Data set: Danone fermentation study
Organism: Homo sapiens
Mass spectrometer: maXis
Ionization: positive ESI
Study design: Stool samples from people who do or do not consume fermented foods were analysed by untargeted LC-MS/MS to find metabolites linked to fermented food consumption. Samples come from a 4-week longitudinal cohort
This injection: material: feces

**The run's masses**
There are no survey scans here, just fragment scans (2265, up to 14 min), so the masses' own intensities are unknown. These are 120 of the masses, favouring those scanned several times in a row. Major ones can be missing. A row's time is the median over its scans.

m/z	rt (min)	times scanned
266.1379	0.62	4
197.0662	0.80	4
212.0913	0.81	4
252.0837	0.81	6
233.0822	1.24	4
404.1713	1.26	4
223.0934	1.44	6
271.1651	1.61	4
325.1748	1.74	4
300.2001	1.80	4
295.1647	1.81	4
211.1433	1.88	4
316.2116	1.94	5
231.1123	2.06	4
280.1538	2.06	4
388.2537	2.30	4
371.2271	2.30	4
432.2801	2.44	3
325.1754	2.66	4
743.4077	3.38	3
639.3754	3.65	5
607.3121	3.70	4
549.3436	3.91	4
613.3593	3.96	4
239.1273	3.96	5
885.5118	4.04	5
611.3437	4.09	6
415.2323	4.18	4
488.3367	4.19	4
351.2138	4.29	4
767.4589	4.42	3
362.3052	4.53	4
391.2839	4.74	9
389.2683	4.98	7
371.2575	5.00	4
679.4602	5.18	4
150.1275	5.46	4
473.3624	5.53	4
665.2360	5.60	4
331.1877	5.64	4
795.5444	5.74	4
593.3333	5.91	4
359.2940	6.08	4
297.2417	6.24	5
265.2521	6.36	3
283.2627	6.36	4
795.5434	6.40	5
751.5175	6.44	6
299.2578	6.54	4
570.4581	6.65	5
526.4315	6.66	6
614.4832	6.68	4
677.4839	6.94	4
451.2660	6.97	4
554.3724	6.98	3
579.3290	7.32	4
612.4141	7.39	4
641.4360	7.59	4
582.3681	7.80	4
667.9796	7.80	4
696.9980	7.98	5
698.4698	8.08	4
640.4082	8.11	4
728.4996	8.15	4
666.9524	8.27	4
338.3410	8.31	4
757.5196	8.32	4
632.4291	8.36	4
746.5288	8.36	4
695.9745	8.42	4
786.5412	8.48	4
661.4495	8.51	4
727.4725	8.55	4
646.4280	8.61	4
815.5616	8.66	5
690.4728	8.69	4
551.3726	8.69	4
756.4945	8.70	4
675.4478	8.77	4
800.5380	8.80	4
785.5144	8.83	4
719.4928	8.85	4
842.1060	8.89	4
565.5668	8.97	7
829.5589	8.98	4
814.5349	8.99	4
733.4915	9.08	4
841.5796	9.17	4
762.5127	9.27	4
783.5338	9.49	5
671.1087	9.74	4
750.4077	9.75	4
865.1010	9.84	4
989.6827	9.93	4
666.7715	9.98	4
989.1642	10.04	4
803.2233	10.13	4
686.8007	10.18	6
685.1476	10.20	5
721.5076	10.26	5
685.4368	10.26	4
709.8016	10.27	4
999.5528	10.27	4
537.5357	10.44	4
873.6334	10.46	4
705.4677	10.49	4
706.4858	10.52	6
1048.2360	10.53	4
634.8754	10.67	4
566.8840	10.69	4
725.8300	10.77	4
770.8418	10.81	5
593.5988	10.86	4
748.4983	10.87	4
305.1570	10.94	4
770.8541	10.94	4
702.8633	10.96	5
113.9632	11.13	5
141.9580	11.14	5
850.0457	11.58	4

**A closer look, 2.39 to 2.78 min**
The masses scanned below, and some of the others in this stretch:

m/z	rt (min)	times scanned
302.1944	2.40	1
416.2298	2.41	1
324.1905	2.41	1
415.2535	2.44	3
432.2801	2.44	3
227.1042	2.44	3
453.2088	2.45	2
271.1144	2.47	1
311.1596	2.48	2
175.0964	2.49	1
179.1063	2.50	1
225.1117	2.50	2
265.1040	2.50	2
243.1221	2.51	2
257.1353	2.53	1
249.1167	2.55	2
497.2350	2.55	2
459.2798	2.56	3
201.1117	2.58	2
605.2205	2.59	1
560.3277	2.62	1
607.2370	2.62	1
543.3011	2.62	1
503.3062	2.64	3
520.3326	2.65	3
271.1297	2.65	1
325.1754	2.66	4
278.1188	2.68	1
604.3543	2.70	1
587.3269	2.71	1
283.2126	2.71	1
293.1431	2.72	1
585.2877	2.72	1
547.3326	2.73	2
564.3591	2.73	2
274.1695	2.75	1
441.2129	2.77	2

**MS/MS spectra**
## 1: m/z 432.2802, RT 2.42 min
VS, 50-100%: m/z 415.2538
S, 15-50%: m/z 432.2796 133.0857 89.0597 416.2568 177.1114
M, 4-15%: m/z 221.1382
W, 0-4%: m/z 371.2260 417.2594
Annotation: [M+NH4]+ of C18H38O10, probably Nonaethylene glycol, OCCOCCOCCOCCOCCOCCOCCOCCOCCO.
Assigned peaks:
  m/z 89.0597 C4H9O2+
  m/z 133.0857 C6H13O3+
  m/z 177.1114 C8H17O4+
  m/z 221.1382 C10H21O5+
  m/z 415.2538 C18H39O10+ (NH3 lost)
  m/z 432.2796 C18H42NO10+ (precursor)
Ranked candidates for C18H38O10 [M+NH4]+:
  87% Nonaethylene glycol, OCCOCCOCCOCCOCCOCCOCCOCCOCCO
  13% something else

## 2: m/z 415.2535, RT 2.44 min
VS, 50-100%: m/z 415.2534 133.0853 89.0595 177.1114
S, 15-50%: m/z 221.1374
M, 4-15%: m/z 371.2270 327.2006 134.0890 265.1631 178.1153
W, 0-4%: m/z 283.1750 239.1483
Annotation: Comes out with scan 1, and together they fit one molecule, C18H38O10, as [M+NH4]+ there and [M+H]+ here. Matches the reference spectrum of Nonaethylene glycol. Formula C18H38O10, ion [M+H]+, structure OCCOCCOCCOCCOCCOCCOCCOCCOCCO.
Assigned peaks:
  m/z 89.0595 C4H9O2+
  m/z 133.0853 C6H13O3+
  m/z 177.1114 C8H17O4+
  m/z 221.1374 C10H21O5+ (C8H18O5 lost)
  m/z 239.1483 C10H23O6+ (C8H16O4 lost)
  m/z 265.1631 C12H25O6+ (C6H14O4 lost)
  m/z 283.1750 C12H27O7+ (C6H12O3 lost)
  m/z 327.2006 C14H31O8+ (C4H8O2 lost)
  m/z 371.2270 C16H35O9+ (C2H4O lost)
  m/z 415.2534 C18H39O10+ (precursor)

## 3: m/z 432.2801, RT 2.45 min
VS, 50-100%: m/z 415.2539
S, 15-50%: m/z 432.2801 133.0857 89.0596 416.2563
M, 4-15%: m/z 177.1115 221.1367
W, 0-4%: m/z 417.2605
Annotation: [M+NH4]+ of C18H38O10, probably Nonaethylene glycol, OCCOCCOCCOCCOCCOCCOCCOCCOCCO.
Assigned peaks:
  m/z 89.0596 C4H9O2+
  m/z 133.0857 C6H13O3+
  m/z 177.1115 C8H17O4+
  m/z 221.1367 C10H21O5+
  m/z 415.2539 C18H39O10+ (NH3 lost)
  m/z 432.2801 C18H42NO10+ (precursor)
Ranked candidates for C18H38O10 [M+NH4]+:
  87% Nonaethylene glycol, OCCOCCOCCOCCOCCOCCOCCOCCOCCO
  13% something else

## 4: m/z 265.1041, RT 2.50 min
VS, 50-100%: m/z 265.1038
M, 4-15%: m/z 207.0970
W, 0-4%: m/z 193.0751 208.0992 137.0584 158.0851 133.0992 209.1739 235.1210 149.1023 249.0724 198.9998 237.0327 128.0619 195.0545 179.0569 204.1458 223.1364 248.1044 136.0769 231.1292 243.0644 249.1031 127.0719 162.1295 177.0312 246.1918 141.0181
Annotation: Best ion formula, uncertain: C12H18NaO5+. A better scan would help confirm this.

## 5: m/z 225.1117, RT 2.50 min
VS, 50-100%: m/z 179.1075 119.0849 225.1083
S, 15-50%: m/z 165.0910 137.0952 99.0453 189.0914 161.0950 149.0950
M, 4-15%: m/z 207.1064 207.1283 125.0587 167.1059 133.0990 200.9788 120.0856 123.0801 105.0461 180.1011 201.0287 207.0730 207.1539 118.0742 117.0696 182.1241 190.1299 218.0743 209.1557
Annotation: Precursor loses C2H4O2 to 165.0910, CH2O2 + H2O to 161.0950. Low-mass fragments fit 165.0910 C10H13O2+, 123.0801 C8H11O+, 119.0849 C9H11+, 117.0696 C9H9+.

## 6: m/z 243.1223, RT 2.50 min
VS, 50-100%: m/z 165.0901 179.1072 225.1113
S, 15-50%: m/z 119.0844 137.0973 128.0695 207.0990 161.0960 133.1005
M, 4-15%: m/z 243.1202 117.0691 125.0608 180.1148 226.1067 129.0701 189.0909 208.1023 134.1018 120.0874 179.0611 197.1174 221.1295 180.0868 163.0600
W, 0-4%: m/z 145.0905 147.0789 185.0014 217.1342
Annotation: C12H19O5+; most likely C12H18O5 as [M+H]+. No structure assigned.
Assigned peaks:
  m/z 117.0691 C9H9+
  m/z 119.0844 C9H11+ (C3H8O5 lost)
  m/z 133.1005 C10H13+ (C2H6O5 lost)
  m/z 161.0960 C11H13O+
  m/z 163.0600 C6H11O5+ (C6H8 lost)
  m/z 165.0901 C10H13O2+ (C2H6O3 lost)
  m/z 189.0909 C12H13O2+ (3 H2O lost)
  m/z 197.1174 C11H17O3+ (CH2O2 lost)
  m/z 225.1113 C12H17O4+ (H2O lost)
  m/z 243.1202 C12H19O5+ (precursor)
Ranked candidates for C12H18O5 [M+H]+:
  10% O=C(O)CCC12CCCCC1(O)OC(=O)CC2
  9% O=C(O)CCC1(CCC(=O)O)CCCCC1=O
  7% O=C(O)CCCCC1C(=O)CCC1CC(=O)O (in silico)
  5% CC1CCC(CC(=O)O)C(CCC(=O)O)C1=O
  4% 3-[3-(2-carboxyethyl)-2-oxocyclohexyl]propanoic acid, O=C(O)CCC1CCCC(CCC(=O)O)C1=O
  65% something else

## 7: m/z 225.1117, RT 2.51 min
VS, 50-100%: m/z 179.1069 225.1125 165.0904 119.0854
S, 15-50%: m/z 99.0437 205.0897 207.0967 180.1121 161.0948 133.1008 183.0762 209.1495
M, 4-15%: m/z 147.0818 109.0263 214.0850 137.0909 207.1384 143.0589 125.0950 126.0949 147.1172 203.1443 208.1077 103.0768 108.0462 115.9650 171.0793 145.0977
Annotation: Comes out with scan 6, and together they fit one molecule, C12H18O5, as [M+H]+ there and [M+H-H2O]+ here. So this ion is probably C12H17O4+.
Assigned peaks:
  m/z 99.0437 C5H7O2+ (C7H10O2 lost)
  m/z 119.0854 C9H11+ (C3H6O4 lost)
  m/z 125.0950 C8H13O+ (C4H4O3 lost)
  m/z 133.1008 C10H13+ (C2H4O4 lost)
  m/z 147.1172 C11H15+ (CH2O4 lost)
  m/z 161.0948 C11H13O+ (CH2O2 + H2O lost)
  m/z 165.0904 C10H13O2+ (C2H4O2 lost)
  m/z 171.0793 C12H11O+ (3 H2O lost)
  m/z 179.1069 C11H15O2+ (CH2O2 lost)
  m/z 225.1125 C12H17O4+ (precursor)

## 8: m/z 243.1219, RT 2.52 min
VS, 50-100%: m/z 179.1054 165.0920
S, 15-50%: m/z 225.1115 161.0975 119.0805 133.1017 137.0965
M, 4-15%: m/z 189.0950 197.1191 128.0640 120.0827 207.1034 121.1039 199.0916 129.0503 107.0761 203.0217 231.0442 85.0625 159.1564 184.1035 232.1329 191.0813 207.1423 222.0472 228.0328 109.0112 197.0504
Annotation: Composition C12H19O5+; not identified further.
Assigned peaks:
  m/z 133.1017 C10H13+ (C2H6O5 lost)
  m/z 137.0965 C9H13O+ (C3H6O4 lost)
  m/z 179.1054 C11H15O2+ (CH2O2 + H2O lost)
  m/z 225.1115 C12H17O4+ (H2O lost)

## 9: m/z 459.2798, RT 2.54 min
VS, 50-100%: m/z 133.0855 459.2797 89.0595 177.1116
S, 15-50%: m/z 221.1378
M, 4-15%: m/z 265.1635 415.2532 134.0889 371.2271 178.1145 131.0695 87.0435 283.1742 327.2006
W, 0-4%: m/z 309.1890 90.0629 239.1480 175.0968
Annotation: decaethylene glycol, C20H42O11, [M+H]+, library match (level 2). SMILES OCCOCCOCCOCCOCCOCCOCCOCCOCCOCCO.
Assigned peaks:
  m/z 87.0435 C4H7O2+
  m/z 89.0595 C4H9O2+
  m/z 131.0695 C6H11O3+
  m/z 133.0855 C6H13O3+
  m/z 175.0968 C8H15O4+
  m/z 177.1116 C8H17O4+
  m/z 221.1378 C10H21O5+
  m/z 239.1480 C10H23O6+
  m/z 265.1635 C12H25O6+ (C8H18O5 lost)
  m/z 283.1742 C12H27O7+ (C8H16O4 lost)
  m/z 309.1890 C14H29O7+ (C6H14O4 lost)
  m/z 327.2006 C14H31O8+ (C6H12O3 lost)
  m/z 371.2271 C16H35O9+ (C4H8O2 lost)
  m/z 415.2532 C18H39O10+ (C2H4O lost)
  m/z 459.2797 C20H43O11+ (precursor)

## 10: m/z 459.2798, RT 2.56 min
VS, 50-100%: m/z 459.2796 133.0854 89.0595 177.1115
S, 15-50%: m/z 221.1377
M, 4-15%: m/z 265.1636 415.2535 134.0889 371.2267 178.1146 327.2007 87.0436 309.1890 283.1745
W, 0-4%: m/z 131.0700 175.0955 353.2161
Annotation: [M+H]+ of decaethylene glycol (C20H42O11); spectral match. OCCOCCOCCOCCOCCOCCOCCOCCOCCOCCO.
Assigned peaks:
  m/z 87.0436 C4H7O2+
  m/z 89.0595 C4H9O2+
  m/z 131.0700 C6H11O3+
  m/z 133.0854 C6H13O3+
  m/z 175.0955 C8H15O4+
  m/z 177.1115 C8H17O4+
  m/z 221.1377 C10H21O5+
  m/z 265.1636 C12H25O6+ (C8H18O5 lost)
  m/z 283.1745 C12H27O7+ (C8H16O4 lost)
  m/z 309.1890 C14H29O7+ (C6H14O4 lost)
  m/z 327.2007 C14H31O8+ (C6H12O3 lost)
  m/z 353.2161 C16H33O8+ (C4H10O3 lost)
  m/z 371.2267 C16H35O9+ (C4H8O2 lost)
  m/z 415.2535 C18H39O10+ (C2H4O lost)
  m/z 459.2796 C20H43O11+ (precursor)

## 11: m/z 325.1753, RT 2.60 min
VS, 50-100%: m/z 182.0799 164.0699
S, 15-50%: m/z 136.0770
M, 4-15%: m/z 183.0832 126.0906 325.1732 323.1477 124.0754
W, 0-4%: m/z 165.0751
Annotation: Best ion formula, uncertain: C16H25N2O5+. A better scan would help confirm this.
Assigned peaks:
  m/z 124.0754 C7H10NO+
  m/z 126.0906 C7H12NO+ (C9H13NO4 lost)
  m/z 164.0699 C9H10NO2+ (C7H15NO3 lost)
  m/z 182.0799 C9H12NO3+ (C7H13NO2 lost)
  m/z 325.1732 C16H25N2O5+ (precursor)

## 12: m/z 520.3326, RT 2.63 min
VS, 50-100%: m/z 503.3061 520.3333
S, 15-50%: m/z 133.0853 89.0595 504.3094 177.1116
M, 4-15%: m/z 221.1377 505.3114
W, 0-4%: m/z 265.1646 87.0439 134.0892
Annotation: [M+NH4]+ of C22H46O12. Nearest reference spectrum undecaethylene glycol, OCCOCCOCCOCCOCCOCCOCCOCCOCCOCCOCCO; the fit is partial, so an isomer is as likely.
Assigned peaks:
  m/z 87.0439 C4H7O2+
  m/z 89.0595 C4H9O2+
  m/z 133.0853 C6H13O3+
  m/z 177.1116 C8H17O4+
  m/z 221.1377 C10H21O5+
  m/z 503.3061 C22H47O12+ (NH3 lost)
  m/z 520.3333 C22H50NO12+ (precursor)

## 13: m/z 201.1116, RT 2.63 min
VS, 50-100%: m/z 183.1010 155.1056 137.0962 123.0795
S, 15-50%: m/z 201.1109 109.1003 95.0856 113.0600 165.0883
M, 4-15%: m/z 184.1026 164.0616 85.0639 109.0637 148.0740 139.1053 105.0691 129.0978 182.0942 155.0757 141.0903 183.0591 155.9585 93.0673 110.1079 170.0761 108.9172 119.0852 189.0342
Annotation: C10H17O4+; most likely C10H16O4 as [M+H]+. No structure assigned.
Assigned peaks:
  m/z 85.0639 C5H9O+ (C5H8O3 lost)
  m/z 95.0856 C7H11+ (C3H6O4 lost)
  m/z 105.0691 C8H9+
  m/z 109.0637 C7H9O+ (C3H8O3 lost)
  m/z 109.1003 C8H13+ (C2H4O4 lost)
  m/z 113.0600 C6H9O2+ (C4H8O2 lost)
  m/z 119.0852 C9H11+
  m/z 123.0795 C8H11O+ (C2H6O3 lost)
  m/z 137.0962 C9H13O+ (CH2O2 + H2O lost)
  m/z 141.0903 C8H13O2+ (C2H4O2 lost)
  m/z 155.1056 C9H15O2+ (CH2O2 lost)
  m/z 183.1010 C10H15O3+ (H2O lost)
  m/z 201.1109 C10H17O4+ (precursor)

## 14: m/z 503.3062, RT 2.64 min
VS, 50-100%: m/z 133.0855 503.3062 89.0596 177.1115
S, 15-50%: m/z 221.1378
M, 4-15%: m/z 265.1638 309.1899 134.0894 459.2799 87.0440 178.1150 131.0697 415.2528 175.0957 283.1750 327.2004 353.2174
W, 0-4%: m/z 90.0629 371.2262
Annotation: Comes out with scan 12, and together they fit one molecule, C22H46O12, as [M+NH4]+ there and [M+H]+ here. [M+H]+, C22H46O12, OCCOCCOCCOCCOCCOCCOCCOCCOCCOCCOCCO, undecaethylene glycol [level 2].
Assigned peaks:
  m/z 87.0440 C4H7O2+
  m/z 89.0596 C4H9O2+
  m/z 131.0697 C6H11O3+
  m/z 133.0855 C6H13O3+
  m/z 175.0957 C8H15O4+
  m/z 177.1115 C8H17O4+
  m/z 221.1378 C10H21O5+
  m/z 265.1638 C12H25O6+
  m/z 283.1750 C12H27O7+
  m/z 327.2004 C14H31O8+ (C8H16O4 lost)
  m/z 503.3062 C22H47O12+ (precursor)

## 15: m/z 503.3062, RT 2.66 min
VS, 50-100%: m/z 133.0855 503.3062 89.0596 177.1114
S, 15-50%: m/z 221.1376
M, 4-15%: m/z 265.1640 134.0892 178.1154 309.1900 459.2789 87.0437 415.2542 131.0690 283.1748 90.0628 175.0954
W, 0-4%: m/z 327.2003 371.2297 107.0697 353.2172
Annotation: Comes out with scan 12, and together they fit one molecule, C22H46O12, as [M+NH4]+ there and [M+H]+ here. [M+H]+, C22H46O12, OCCOCCOCCOCCOCCOCCOCCOCCOCCOCCOCCO, undecaethylene glycol [level 2].
Assigned peaks:
  m/z 87.0437 C4H7O2+
  m/z 89.0596 C4H9O2+
  m/z 107.0697 C4H11O3+
  m/z 131.0690 C6H11O3+
  m/z 133.0855 C6H13O3+
  m/z 175.0954 C8H15O4+
  m/z 177.1114 C8H17O4+
  m/z 221.1376 C10H21O5+
  m/z 265.1640 C12H25O6+
  m/z 283.1748 C12H27O7+
  m/z 327.2003 C14H31O8+ (C8H16O4 lost)
  m/z 503.3062 C22H47O12+ (precursor)

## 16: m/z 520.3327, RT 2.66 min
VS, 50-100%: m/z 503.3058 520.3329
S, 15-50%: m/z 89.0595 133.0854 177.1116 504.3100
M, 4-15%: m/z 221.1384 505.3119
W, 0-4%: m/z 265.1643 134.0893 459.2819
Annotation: Appears at about the same time as scan 14, and the two masses fit one molecule, C22H46O12, as [M+H]+ there and [M+NH4]+ here. C22H46O12, [M+NH4]+: undecaethylene glycol or an isomer (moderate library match). OCCOCCOCCOCCOCCOCCOCCOCCOCCOCCOCCO.
Assigned peaks:
  m/z 89.0595 C4H9O2+
  m/z 133.0854 C6H13O3+
  m/z 177.1116 C8H17O4+
  m/z 221.1384 C10H21O5+
  m/z 503.3058 C22H47O12+ (NH3 lost)
  m/z 520.3329 C22H50NO12+ (precursor)

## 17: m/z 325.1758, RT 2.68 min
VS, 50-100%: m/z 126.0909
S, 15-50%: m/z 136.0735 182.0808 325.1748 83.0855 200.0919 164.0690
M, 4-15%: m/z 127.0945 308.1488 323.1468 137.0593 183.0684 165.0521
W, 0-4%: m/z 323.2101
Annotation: Best ion formula, uncertain: C16H25N2O5+.
Assigned peaks:
  m/z 83.0855 C6H11+
  m/z 126.0909 C7H12NO+ (C9H13NO4 lost)
  m/z 137.0593 C8H9O2+ (C8H16N2O3 lost)
  m/z 182.0808 C9H12NO3+ (C7H13NO2 lost)
  m/z 200.0919 C9H14NO4+ (C7H11NO lost)
  m/z 308.1488 C16H22NO5+ (NH3 lost)
  m/z 325.1748 C16H25N2O5+ (precursor)

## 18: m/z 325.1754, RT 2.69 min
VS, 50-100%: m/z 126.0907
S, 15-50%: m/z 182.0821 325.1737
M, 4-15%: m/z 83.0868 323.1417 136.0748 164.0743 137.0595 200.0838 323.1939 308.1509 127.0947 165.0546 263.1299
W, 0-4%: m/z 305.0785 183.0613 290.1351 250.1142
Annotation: C16H25N2O5+; most likely C16H24N2O5 as [M+H]+. No structure assigned. A better scan would help confirm this.
Assigned peaks:
  m/z 126.0907 C7H12NO+ (C9H13NO4 lost)
  m/z 136.0748 C8H10NO+ (C8H15NO4 lost)
  m/z 137.0595 C8H9O2+ (C8H16N2O3 lost)
  m/z 165.0546 C9H9O3+ (C7H16N2O2 lost)
  m/z 325.1737 C16H25N2O5+ (precursor)

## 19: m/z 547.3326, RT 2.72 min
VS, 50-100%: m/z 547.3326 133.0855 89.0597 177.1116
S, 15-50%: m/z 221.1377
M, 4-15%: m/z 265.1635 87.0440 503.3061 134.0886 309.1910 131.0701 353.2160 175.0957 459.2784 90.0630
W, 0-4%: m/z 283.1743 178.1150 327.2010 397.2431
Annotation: Composition C24H51O13+; not identified further.
Assigned peaks:
  m/z 87.0440 C4H7O2+
  m/z 89.0597 C4H9O2+
  m/z 131.0701 C6H11O3+
  m/z 133.0855 C6H13O3+
  m/z 175.0957 C8H15O4+
  m/z 177.1116 C8H17O4+
  m/z 221.1377 C10H21O5+
  m/z 265.1635 C12H25O6+
  m/z 283.1743 C12H27O7+
  m/z 309.1910 C14H29O7+
  m/z 353.2160 C16H33O8+ (C8H18O5 lost)
  m/z 459.2784 C20H43O11+ (C4H8O2 lost)
  m/z 503.3061 C22H47O12+ (C2H4O lost)
  m/z 547.3326 C24H51O13+ (precursor)

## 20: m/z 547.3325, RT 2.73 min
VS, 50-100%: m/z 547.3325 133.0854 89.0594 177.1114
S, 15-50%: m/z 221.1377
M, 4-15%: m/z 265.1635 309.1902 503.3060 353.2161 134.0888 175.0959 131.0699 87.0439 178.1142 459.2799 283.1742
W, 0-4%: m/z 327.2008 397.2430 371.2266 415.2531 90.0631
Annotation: Composition C24H51O13+; not identified further. Likely class: Organooxygen compounds.
Assigned peaks:
  m/z 87.0439 C4H7O2+
  m/z 89.0594 C4H9O2+
  m/z 131.0699 C6H11O3+
  m/z 133.0854 C6H13O3+
  m/z 175.0959 C8H15O4+
  m/z 177.1114 C8H17O4+
  m/z 221.1377 C10H21O5+
  m/z 265.1635 C12H25O6+
  m/z 283.1742 C12H27O7+
  m/z 309.1902 C14H29O7+
  m/z 327.2008 C14H31O8+
  m/z 353.2161 C16H33O8+ (C8H18O5 lost)
  m/z 397.2430 C18H37O9+ (C6H14O4 lost)
  m/z 459.2799 C20H43O11+ (C4H8O2 lost)
  m/z 503.3060 C22H47O12+ (C2H4O lost)
  m/z 547.3325 C24H51O13+ (precursor)

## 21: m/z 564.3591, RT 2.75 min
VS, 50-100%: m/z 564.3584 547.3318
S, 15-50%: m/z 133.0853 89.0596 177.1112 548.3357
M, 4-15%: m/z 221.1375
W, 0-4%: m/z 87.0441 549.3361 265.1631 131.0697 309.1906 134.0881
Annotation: C24H50O13, [M+NH4]+: dodecaethylene glycol or an isomer (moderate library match). OCCOCCOCCOCCOCCOCCOCCOCCOCCOCCOCCOCCO.
Assigned peaks:
  m/z 87.0441 C4H7O2+
  m/z 89.0596 C4H9O2+
  m/z 131.0697 C6H11O3+
  m/z 133.0853 C6H13O3+
  m/z 177.1112 C8H17O4+
  m/z 221.1375 C10H21O5+
  m/z 265.1631 C12H25O6+
  m/z 309.1906 C14H29O7+
  m/z 547.3318 C24H51O13+ (NH3 lost)
  m/z 564.3584 C24H54NO13+ (precursor)

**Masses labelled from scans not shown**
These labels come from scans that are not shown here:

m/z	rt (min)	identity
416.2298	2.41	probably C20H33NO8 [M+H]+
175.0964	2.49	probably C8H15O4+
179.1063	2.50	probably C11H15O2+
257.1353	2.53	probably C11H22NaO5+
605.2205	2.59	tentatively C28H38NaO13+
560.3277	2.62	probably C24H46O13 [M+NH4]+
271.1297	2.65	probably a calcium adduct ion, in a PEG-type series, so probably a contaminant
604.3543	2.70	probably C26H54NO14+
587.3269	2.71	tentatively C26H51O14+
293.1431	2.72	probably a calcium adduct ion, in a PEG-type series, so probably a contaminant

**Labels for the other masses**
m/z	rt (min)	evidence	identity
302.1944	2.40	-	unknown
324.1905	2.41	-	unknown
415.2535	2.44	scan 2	putatively Nonaethylene glycol, C18H38O10 [M+H]+, usually a lab contaminant
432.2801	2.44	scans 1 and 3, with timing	probably [M+NH4]+ of the molecule that gives 415.2535 (putatively Nonaethylene glycol), usually a lab contaminant
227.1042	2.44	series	likely an ethoxylated polymer, in a series with steps of C2H4O
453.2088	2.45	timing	probably [M+K]+ of the molecule that gives 415.2535 (putatively Nonaethylene glycol), usually a lab contaminant
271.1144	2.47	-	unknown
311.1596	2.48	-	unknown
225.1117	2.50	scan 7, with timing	probably [M+H-H2O]+ of the molecule that gives 243.1221 (C12H18O5)
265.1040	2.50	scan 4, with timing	probably [M+Na]+ of the molecule that gives 243.1221 (C12H18O5)
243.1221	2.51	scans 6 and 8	probably C12H18O5 [M+H]+
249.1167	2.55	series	likely an ethoxylated polymer, in a series with steps of C2H4O
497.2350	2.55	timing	probably [M+K]+ of the molecule that gives 459.2798 (putatively decaethylene glycol), usually a lab contaminant
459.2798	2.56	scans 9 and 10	putatively decaethylene glycol, C20H42O11 [M+H]+, usually a lab contaminant
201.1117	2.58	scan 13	probably C10H16O4 [M+H]+
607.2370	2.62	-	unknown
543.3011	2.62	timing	probably [M+H]+ of the molecule that gives 560.3277 (C24H46O13)
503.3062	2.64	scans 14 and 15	putatively undecaethylene glycol, C22H46O12 [M+H]+, usually a lab contaminant
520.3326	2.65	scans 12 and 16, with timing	probably [M+NH4]+ of the molecule that gives 503.3062 (putatively undecaethylene glycol), usually a lab contaminant
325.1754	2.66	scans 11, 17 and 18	probably C16H24N2O5 [M+H]+
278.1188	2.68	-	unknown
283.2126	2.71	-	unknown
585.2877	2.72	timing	probably [M+K]+ of the molecule that gives 564.3591 (tentatively dodecaethylene glycol or an isomer), usually a lab contaminant
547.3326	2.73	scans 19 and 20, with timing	probably [M+H]+ of the molecule that gives 564.3591 (tentatively dodecaethylene glycol or an isomer), usually a lab contaminant
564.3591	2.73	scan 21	tentatively dodecaethylene glycol or an isomer, C24H50O13 [M+NH4]+, usually a lab contaminant
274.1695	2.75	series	likely an ethoxylated polymer, in a series with steps of C2H4O
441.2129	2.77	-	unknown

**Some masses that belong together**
- At 2.44 min, 3 masses probably come from one molecule, putatively Nonaethylene glycol (C18H38O10), usually a lab contaminant: 415.2535 [M+H]+, 432.2801 [M+NH4]+ and 453.2088 [M+K]+.
- At 2.51 min, 3 masses probably come from one molecule, C12H18O5: 243.1221 [M+H]+, 265.1040 [M+Na]+ and 225.1117 [M+H-H2O]+.
- At 2.56 min, 2 masses probably come from one molecule, putatively decaethylene glycol (C20H42O11), usually a lab contaminant: 459.2798 [M+H]+ and 497.2350 [M+K]+.
- At 2.62 min, 2 masses probably come from one molecule, C24H46O13: 560.3277 [M+NH4]+ and 543.3011 [M+H]+.
- At 2.64 min, 2 masses probably come from one molecule, putatively undecaethylene glycol (C22H46O12), usually a lab contaminant: 503.3062 [M+H]+ and 520.3326 [M+NH4]+.
- At 2.73 min, 3 masses probably come from one molecule, tentatively dodecaethylene glycol or an isomer (C24H50O13), usually a lab contaminant: 564.3591 [M+NH4]+, 547.3326 [M+H]+ and 585.2877 [M+K]+.